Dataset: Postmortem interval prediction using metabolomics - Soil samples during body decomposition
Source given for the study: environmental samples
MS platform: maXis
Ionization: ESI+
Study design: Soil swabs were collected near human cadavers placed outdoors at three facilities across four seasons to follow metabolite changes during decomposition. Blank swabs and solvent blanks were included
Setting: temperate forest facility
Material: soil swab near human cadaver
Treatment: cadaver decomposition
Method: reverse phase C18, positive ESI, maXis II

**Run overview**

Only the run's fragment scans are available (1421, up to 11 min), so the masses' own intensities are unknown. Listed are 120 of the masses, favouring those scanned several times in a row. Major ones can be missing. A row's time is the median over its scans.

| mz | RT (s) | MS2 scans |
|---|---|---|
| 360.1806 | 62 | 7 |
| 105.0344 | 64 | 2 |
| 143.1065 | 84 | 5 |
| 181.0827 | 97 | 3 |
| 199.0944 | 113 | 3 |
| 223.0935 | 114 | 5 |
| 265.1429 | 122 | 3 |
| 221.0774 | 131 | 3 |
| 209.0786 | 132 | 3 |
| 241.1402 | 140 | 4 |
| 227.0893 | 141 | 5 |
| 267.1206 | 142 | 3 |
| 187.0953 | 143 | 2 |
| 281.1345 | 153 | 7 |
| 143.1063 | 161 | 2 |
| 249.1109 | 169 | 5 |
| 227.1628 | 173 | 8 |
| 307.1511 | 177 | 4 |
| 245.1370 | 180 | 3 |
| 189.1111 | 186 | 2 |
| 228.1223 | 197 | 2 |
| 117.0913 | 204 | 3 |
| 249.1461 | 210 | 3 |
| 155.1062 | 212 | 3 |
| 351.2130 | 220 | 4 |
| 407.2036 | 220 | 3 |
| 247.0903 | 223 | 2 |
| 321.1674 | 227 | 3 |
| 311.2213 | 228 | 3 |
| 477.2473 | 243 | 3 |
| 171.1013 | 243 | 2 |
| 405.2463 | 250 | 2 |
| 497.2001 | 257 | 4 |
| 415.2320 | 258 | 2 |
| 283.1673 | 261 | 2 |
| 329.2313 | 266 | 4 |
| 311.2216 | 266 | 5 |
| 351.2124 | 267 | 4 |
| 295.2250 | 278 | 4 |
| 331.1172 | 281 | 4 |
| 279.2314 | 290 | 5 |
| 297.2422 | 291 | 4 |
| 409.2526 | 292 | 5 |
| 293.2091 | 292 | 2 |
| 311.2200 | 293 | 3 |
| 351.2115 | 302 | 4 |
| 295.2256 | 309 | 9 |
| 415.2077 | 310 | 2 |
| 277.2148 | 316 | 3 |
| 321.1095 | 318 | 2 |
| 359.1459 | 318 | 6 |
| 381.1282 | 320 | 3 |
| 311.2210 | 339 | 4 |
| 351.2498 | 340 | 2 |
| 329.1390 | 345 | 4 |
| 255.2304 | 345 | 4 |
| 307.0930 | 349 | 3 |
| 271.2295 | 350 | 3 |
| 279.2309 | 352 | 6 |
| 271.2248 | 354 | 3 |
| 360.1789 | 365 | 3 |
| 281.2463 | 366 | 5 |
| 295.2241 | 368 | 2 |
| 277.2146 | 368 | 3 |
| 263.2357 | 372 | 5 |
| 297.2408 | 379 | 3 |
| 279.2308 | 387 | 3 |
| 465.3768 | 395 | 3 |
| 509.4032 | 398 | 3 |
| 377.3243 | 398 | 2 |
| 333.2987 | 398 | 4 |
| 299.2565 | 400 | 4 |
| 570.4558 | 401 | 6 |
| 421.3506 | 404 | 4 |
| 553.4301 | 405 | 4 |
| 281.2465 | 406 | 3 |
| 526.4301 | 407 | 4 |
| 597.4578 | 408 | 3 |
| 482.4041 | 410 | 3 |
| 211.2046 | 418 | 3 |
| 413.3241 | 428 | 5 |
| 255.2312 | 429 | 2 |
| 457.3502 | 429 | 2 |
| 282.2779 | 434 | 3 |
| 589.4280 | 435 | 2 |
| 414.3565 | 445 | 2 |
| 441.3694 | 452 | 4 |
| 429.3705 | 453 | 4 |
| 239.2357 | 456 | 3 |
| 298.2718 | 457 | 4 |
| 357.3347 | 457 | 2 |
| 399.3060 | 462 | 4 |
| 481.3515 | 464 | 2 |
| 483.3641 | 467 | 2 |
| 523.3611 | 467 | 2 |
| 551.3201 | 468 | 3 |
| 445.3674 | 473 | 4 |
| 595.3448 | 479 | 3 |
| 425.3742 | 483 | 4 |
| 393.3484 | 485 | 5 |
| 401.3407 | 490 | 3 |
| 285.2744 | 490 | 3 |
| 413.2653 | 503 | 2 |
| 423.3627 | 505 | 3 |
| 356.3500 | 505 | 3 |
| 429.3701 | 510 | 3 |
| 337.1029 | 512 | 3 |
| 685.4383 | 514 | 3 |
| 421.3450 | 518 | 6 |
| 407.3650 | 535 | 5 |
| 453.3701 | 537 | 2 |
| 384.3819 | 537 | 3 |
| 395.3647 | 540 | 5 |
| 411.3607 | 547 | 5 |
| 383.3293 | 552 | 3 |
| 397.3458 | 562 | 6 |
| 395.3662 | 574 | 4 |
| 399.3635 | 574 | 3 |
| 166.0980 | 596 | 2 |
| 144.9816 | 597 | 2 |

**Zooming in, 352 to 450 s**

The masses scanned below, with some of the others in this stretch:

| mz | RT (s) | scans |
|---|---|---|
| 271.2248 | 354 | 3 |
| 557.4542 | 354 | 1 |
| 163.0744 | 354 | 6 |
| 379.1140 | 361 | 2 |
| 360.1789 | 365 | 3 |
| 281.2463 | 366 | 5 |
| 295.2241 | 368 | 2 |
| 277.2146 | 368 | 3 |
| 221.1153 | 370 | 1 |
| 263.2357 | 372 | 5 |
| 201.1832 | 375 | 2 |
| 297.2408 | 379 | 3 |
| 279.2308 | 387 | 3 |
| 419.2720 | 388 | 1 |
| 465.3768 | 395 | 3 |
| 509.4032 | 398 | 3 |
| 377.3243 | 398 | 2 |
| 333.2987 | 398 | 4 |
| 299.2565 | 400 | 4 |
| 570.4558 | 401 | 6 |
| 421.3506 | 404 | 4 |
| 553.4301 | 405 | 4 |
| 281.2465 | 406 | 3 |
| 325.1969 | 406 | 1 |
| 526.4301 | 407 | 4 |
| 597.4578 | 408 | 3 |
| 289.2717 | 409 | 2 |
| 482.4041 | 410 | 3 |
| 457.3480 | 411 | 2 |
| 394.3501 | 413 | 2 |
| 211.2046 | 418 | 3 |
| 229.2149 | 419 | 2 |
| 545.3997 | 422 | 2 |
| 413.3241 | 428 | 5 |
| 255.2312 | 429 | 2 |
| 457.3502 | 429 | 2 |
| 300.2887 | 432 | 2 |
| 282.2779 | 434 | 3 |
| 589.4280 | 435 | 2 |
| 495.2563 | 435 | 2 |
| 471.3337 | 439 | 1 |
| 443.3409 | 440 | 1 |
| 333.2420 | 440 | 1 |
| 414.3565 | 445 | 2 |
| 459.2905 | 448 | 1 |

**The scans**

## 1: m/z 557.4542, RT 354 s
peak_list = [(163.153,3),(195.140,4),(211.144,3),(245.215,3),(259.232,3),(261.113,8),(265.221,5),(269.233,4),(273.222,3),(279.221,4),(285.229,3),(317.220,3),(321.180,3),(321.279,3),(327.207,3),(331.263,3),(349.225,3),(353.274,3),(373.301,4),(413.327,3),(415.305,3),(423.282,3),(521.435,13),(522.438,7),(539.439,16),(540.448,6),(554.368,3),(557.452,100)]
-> Best ion formula, uncertain: C36H61O4+. Another ion of the same compound would help confirm this.

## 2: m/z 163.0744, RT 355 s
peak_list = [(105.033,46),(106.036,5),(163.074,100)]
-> The ion is C10H11O2+. Possibly formed in the source. Confidence 1.00.
Annotated peaks: 105.033 C7H5O+ (C3H6O lost); 163.074 precursor

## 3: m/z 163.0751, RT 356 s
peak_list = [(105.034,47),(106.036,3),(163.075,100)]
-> The ion is C10H11O2+. Possibly formed in the source. Confidence 1.00.
Annotated peaks: 105.034 C7H5O+ (C3H6O lost); 163.075 precursor

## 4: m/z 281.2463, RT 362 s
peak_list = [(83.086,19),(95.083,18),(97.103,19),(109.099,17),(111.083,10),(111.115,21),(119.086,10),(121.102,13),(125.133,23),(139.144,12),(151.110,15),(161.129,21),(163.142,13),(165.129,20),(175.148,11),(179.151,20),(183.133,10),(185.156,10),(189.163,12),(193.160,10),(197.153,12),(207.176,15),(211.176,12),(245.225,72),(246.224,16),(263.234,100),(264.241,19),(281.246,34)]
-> The ion is C18H33O2+. Confidence 1.00.
Annotated peaks: 83.086 C6H11+; 111.115 C8H15+; 119.086 C9H11+; 121.102 C9H13+; 125.133 C9H17+; 151.110 C10H15O+; 165.129 C11H17O+; 193.160 C13H21O+ (C5H12O lost); 197.153 C12H21O2+ (C6H12 lost); 207.176 C14H23O+ (C4H10O lost); 245.225 C18H29+ (2 H2O lost); 263.234 C18H31O+ (H2O lost); 281.246 precursor

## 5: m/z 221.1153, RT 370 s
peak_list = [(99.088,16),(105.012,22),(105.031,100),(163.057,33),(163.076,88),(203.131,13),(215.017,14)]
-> The ion is C13H17O3+. A better scan would help confirm this. Much of the strong signal is not assigned to this ion.

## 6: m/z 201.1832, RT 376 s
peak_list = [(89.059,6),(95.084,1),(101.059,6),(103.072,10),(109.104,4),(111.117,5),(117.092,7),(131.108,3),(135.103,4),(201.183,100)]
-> The ion is C12H25O2+. Confidence 1.00.
Annotated peaks: 95.084 C7H11+; 101.059 C5H9O2+; 111.117 C8H15+ (C4H10O2 lost); 117.092 C6H13O2+ (C6H12 lost); 131.108 C7H15O2+ (C5H10 lost); 201.183 precursor

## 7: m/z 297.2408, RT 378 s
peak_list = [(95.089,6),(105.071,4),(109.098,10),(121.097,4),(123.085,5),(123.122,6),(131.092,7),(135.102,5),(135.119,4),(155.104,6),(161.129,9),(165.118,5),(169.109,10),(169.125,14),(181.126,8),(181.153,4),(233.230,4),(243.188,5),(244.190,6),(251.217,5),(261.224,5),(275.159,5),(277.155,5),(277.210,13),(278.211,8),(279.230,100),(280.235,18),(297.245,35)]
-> The ion is C18H33O3+. Confidence 0.95.
Annotated peaks: 105.071 C8H9+; 135.102 C6H15O3+; 135.119 C10H15+; 261.224 C18H29O+ (2 H2O lost); 279.230 C18H31O2+ (H2O lost); 297.245 precursor

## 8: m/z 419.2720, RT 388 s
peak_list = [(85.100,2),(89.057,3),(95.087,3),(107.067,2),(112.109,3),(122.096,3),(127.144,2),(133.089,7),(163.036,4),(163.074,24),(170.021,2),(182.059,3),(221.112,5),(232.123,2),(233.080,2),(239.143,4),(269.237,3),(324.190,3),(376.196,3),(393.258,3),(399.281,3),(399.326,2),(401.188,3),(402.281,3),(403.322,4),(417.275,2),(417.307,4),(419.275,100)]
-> Small ions: 95.087 C7H11+, 85.100 C6H13+.

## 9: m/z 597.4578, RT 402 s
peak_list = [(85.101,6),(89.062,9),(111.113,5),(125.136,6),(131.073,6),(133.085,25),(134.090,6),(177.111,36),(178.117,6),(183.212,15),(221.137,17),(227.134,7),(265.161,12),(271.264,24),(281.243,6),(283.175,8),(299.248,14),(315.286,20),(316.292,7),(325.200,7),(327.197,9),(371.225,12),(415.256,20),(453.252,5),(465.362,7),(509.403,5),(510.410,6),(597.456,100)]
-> C31H65O10+; most likely C31H64O10 as [M+H]+. No structure assigned. Confidence 0.90. Likely class: Organooxygen compounds.
Structure candidates for C31H64O10 [M+H]+, most likely first: CCCCCCCCCCCCCOCCOCCOCCOCCOCCOCCOCCOCCOCCO 0.16; CC(C)CCCCCCCCCCOCCOCCOCCOCCOCCOCCOCCOCCOCCO 0.05; something else 0.79
Annotated peaks: 85.101 C6H13+; 133.085 C6H13O3+; 177.111 C8H17O4+; 183.212 C13H27+; 221.137 C10H21O5+; 265.161 C19H21O+; 271.264 C17H35O2+; 283.175 C12H27O7+; 315.286 C19H39O3+; 325.200 C18H29O5+; 371.225 C16H35O9+; 415.256 C18H39O10+; 465.362 C28H49O5+; 509.403 C27H57O8+ (C4H8O2 lost); 597.456 precursor

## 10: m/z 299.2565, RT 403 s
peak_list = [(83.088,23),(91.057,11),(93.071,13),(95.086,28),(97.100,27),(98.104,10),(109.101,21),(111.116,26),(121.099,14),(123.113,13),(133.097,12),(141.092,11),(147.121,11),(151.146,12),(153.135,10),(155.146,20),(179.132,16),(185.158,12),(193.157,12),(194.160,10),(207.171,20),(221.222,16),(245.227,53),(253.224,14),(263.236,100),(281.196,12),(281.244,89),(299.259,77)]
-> The ion is C18H35O3+. Confidence 0.97.
Annotated peaks: 93.071 C7H9+; 95.086 C7H11+; 97.100 C7H13+; 109.101 C8H13+; 111.116 C8H15+; 121.099 C9H13+; 141.092 C8H13O2+; 245.227 C18H29+ (3 H2O lost); 263.236 C18H31O+ (2 H2O lost); 281.244 C18H33O2+ (H2O lost); 299.259 precursor

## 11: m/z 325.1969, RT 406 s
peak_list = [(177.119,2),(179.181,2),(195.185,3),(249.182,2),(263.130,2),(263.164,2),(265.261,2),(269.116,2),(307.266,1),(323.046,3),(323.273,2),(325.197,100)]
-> The ion is C16H30NaO5+. Another ion of the same compound would help confirm this.

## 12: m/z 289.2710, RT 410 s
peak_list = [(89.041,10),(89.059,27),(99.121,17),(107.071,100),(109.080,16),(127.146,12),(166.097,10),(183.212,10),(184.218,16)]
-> C17H37O3+; most likely C17H36O3 as [M+H]+. No structure assigned. Confidence 0.94.
Structure candidates for C17H36O3 [M+H]+, most likely first: 2-(2-tridecoxyethoxy)ethanol, CCCCCCCCCCCCCOCCOCCO 0.39; 2-[2-(11-methyldodecoxy)ethoxy]ethanol, CC(C)CCCCCCCCCCOCCOCCO 0.04; something else 0.57
Annotated peaks: 107.071 C4H11O3+; 183.212 C13H27+

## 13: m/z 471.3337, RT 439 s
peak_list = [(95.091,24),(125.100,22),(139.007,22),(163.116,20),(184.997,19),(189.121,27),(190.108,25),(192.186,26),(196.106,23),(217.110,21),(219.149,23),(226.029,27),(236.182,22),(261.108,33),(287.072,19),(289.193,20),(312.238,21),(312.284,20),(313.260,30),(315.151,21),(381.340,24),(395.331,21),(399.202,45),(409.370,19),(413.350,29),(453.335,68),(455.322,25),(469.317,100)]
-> Unassigned.

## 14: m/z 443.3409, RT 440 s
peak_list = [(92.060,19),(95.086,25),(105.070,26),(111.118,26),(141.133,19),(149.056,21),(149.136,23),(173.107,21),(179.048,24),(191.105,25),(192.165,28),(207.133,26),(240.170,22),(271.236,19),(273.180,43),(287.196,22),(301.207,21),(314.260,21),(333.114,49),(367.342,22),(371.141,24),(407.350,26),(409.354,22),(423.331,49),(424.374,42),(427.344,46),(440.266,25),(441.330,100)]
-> Neutral losses: H2S to 409.354. Small ions: 111.118 C8H15+, 95.086 C7H11+.

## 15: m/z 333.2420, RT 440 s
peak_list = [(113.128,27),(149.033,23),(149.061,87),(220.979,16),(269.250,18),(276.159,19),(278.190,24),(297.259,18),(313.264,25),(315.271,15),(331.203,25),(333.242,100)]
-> Best ion formula, uncertain: C21H33O3+. A better scan would help confirm this.

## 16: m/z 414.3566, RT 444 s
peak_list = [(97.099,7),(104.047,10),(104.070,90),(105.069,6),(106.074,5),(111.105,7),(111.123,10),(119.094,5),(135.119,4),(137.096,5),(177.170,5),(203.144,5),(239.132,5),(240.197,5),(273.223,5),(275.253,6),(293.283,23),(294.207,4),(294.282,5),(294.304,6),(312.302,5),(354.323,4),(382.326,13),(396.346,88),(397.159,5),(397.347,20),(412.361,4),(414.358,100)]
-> Best ion formula, uncertain: C24H48NO4+. Confidence 0.88.
Annotated peaks: 104.070 C4H10NO2+; 105.069 C8H9+; 137.096 C9H13O+; 203.144 C14H19O+; 240.197 C14H26NO2+; 293.283 C20H37O+; 294.282 C19H36NO+; 396.346 C24H46NO3+ (H2O lost); 414.358 precursor

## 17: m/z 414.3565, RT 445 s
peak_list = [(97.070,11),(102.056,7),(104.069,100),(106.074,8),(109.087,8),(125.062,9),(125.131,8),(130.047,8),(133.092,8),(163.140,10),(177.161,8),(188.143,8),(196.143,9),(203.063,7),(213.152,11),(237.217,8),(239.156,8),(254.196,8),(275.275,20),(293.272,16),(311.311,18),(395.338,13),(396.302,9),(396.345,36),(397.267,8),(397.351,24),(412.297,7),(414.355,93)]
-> Best ion formula, uncertain: C24H48NO4+. Confidence 0.81.
Annotated peaks: 102.056 C4H8NO2+; 104.069 C4H10NO2+; 125.131 C9H17+; 188.143 C13H18N+; 396.345 C24H46NO3+ (H2O lost); 414.355 precursor

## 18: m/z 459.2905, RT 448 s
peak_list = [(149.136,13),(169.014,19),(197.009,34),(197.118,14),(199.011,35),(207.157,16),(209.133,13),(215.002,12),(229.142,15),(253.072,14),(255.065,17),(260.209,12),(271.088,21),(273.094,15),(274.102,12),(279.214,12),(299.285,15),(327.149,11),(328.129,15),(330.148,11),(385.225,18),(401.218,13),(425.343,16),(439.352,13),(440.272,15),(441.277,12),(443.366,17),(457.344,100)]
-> Best ion formula, uncertain: C24H43O8+. A better scan would help confirm this. Much of the strong signal is not assigned to this ion.

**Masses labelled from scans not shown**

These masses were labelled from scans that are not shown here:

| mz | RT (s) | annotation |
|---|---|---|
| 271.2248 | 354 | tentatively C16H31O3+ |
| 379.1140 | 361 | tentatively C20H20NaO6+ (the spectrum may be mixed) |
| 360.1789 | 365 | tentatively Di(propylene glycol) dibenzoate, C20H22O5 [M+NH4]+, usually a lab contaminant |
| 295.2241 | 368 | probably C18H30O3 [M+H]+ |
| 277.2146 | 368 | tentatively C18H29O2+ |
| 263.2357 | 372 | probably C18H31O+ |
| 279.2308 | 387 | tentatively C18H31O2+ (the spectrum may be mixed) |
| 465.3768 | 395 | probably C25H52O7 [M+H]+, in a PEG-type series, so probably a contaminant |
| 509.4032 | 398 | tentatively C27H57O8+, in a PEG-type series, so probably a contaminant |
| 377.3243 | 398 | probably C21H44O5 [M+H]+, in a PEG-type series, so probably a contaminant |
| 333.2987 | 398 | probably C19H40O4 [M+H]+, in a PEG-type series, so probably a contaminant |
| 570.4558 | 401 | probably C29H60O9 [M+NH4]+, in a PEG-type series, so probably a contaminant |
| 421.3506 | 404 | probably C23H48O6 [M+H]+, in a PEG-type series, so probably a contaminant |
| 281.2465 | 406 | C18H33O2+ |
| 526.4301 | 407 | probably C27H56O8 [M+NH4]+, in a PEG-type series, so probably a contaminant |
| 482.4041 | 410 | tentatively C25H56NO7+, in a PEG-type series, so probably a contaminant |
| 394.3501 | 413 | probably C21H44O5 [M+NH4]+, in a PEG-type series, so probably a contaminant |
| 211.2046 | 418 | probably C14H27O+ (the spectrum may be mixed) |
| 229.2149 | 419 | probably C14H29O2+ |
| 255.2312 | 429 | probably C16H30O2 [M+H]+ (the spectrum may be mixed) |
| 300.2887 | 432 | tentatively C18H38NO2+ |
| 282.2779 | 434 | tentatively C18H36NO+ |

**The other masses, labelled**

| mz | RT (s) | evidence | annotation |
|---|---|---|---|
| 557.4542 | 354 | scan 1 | tentatively C36H61O4+ |
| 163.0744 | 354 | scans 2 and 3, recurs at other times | C10H11O2+ (perhaps background, or a peak's tail) |
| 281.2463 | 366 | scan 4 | C18H33O2+ |
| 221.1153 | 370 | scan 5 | probably C13H17O3+ (the spectrum may be mixed) |
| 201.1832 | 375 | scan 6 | C12H25O2+ |
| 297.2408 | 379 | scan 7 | C18H33O3+ |
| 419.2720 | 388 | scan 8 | unknown |
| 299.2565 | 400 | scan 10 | C18H35O3+ |
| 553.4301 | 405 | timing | probably [M+H]+ of the molecule that gives 570.4558 (C29H60O9), in a PEG-type series, so probably a contaminant |
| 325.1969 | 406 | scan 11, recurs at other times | probably C16H30NaO5+ (perhaps background, or a peak's tail) |
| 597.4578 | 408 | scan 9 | probably C31H64O10 [M+H]+, in a PEG-type series, so probably a contaminant |
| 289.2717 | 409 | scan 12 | probably C17H36O3 [M+H]+, in a PEG-type series, so probably a contaminant |
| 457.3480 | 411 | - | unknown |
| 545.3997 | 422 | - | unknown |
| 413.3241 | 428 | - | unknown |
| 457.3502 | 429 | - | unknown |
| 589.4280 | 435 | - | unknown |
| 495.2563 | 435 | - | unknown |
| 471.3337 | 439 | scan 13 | unknown |
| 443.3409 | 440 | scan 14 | unknown |
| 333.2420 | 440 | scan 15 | tentatively C21H33O3+ |
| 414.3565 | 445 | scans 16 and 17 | tentatively C24H48NO4+ |
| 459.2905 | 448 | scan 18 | tentatively C24H43O8+ (the spectrum may be mixed) |

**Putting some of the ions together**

- At 401 s, 2 masses probably come from one molecule, C29H60O9, in a PEG-type series, so probably a contaminant: 570.4558 [M+NH4]+ and 553.4301 [M+H]+.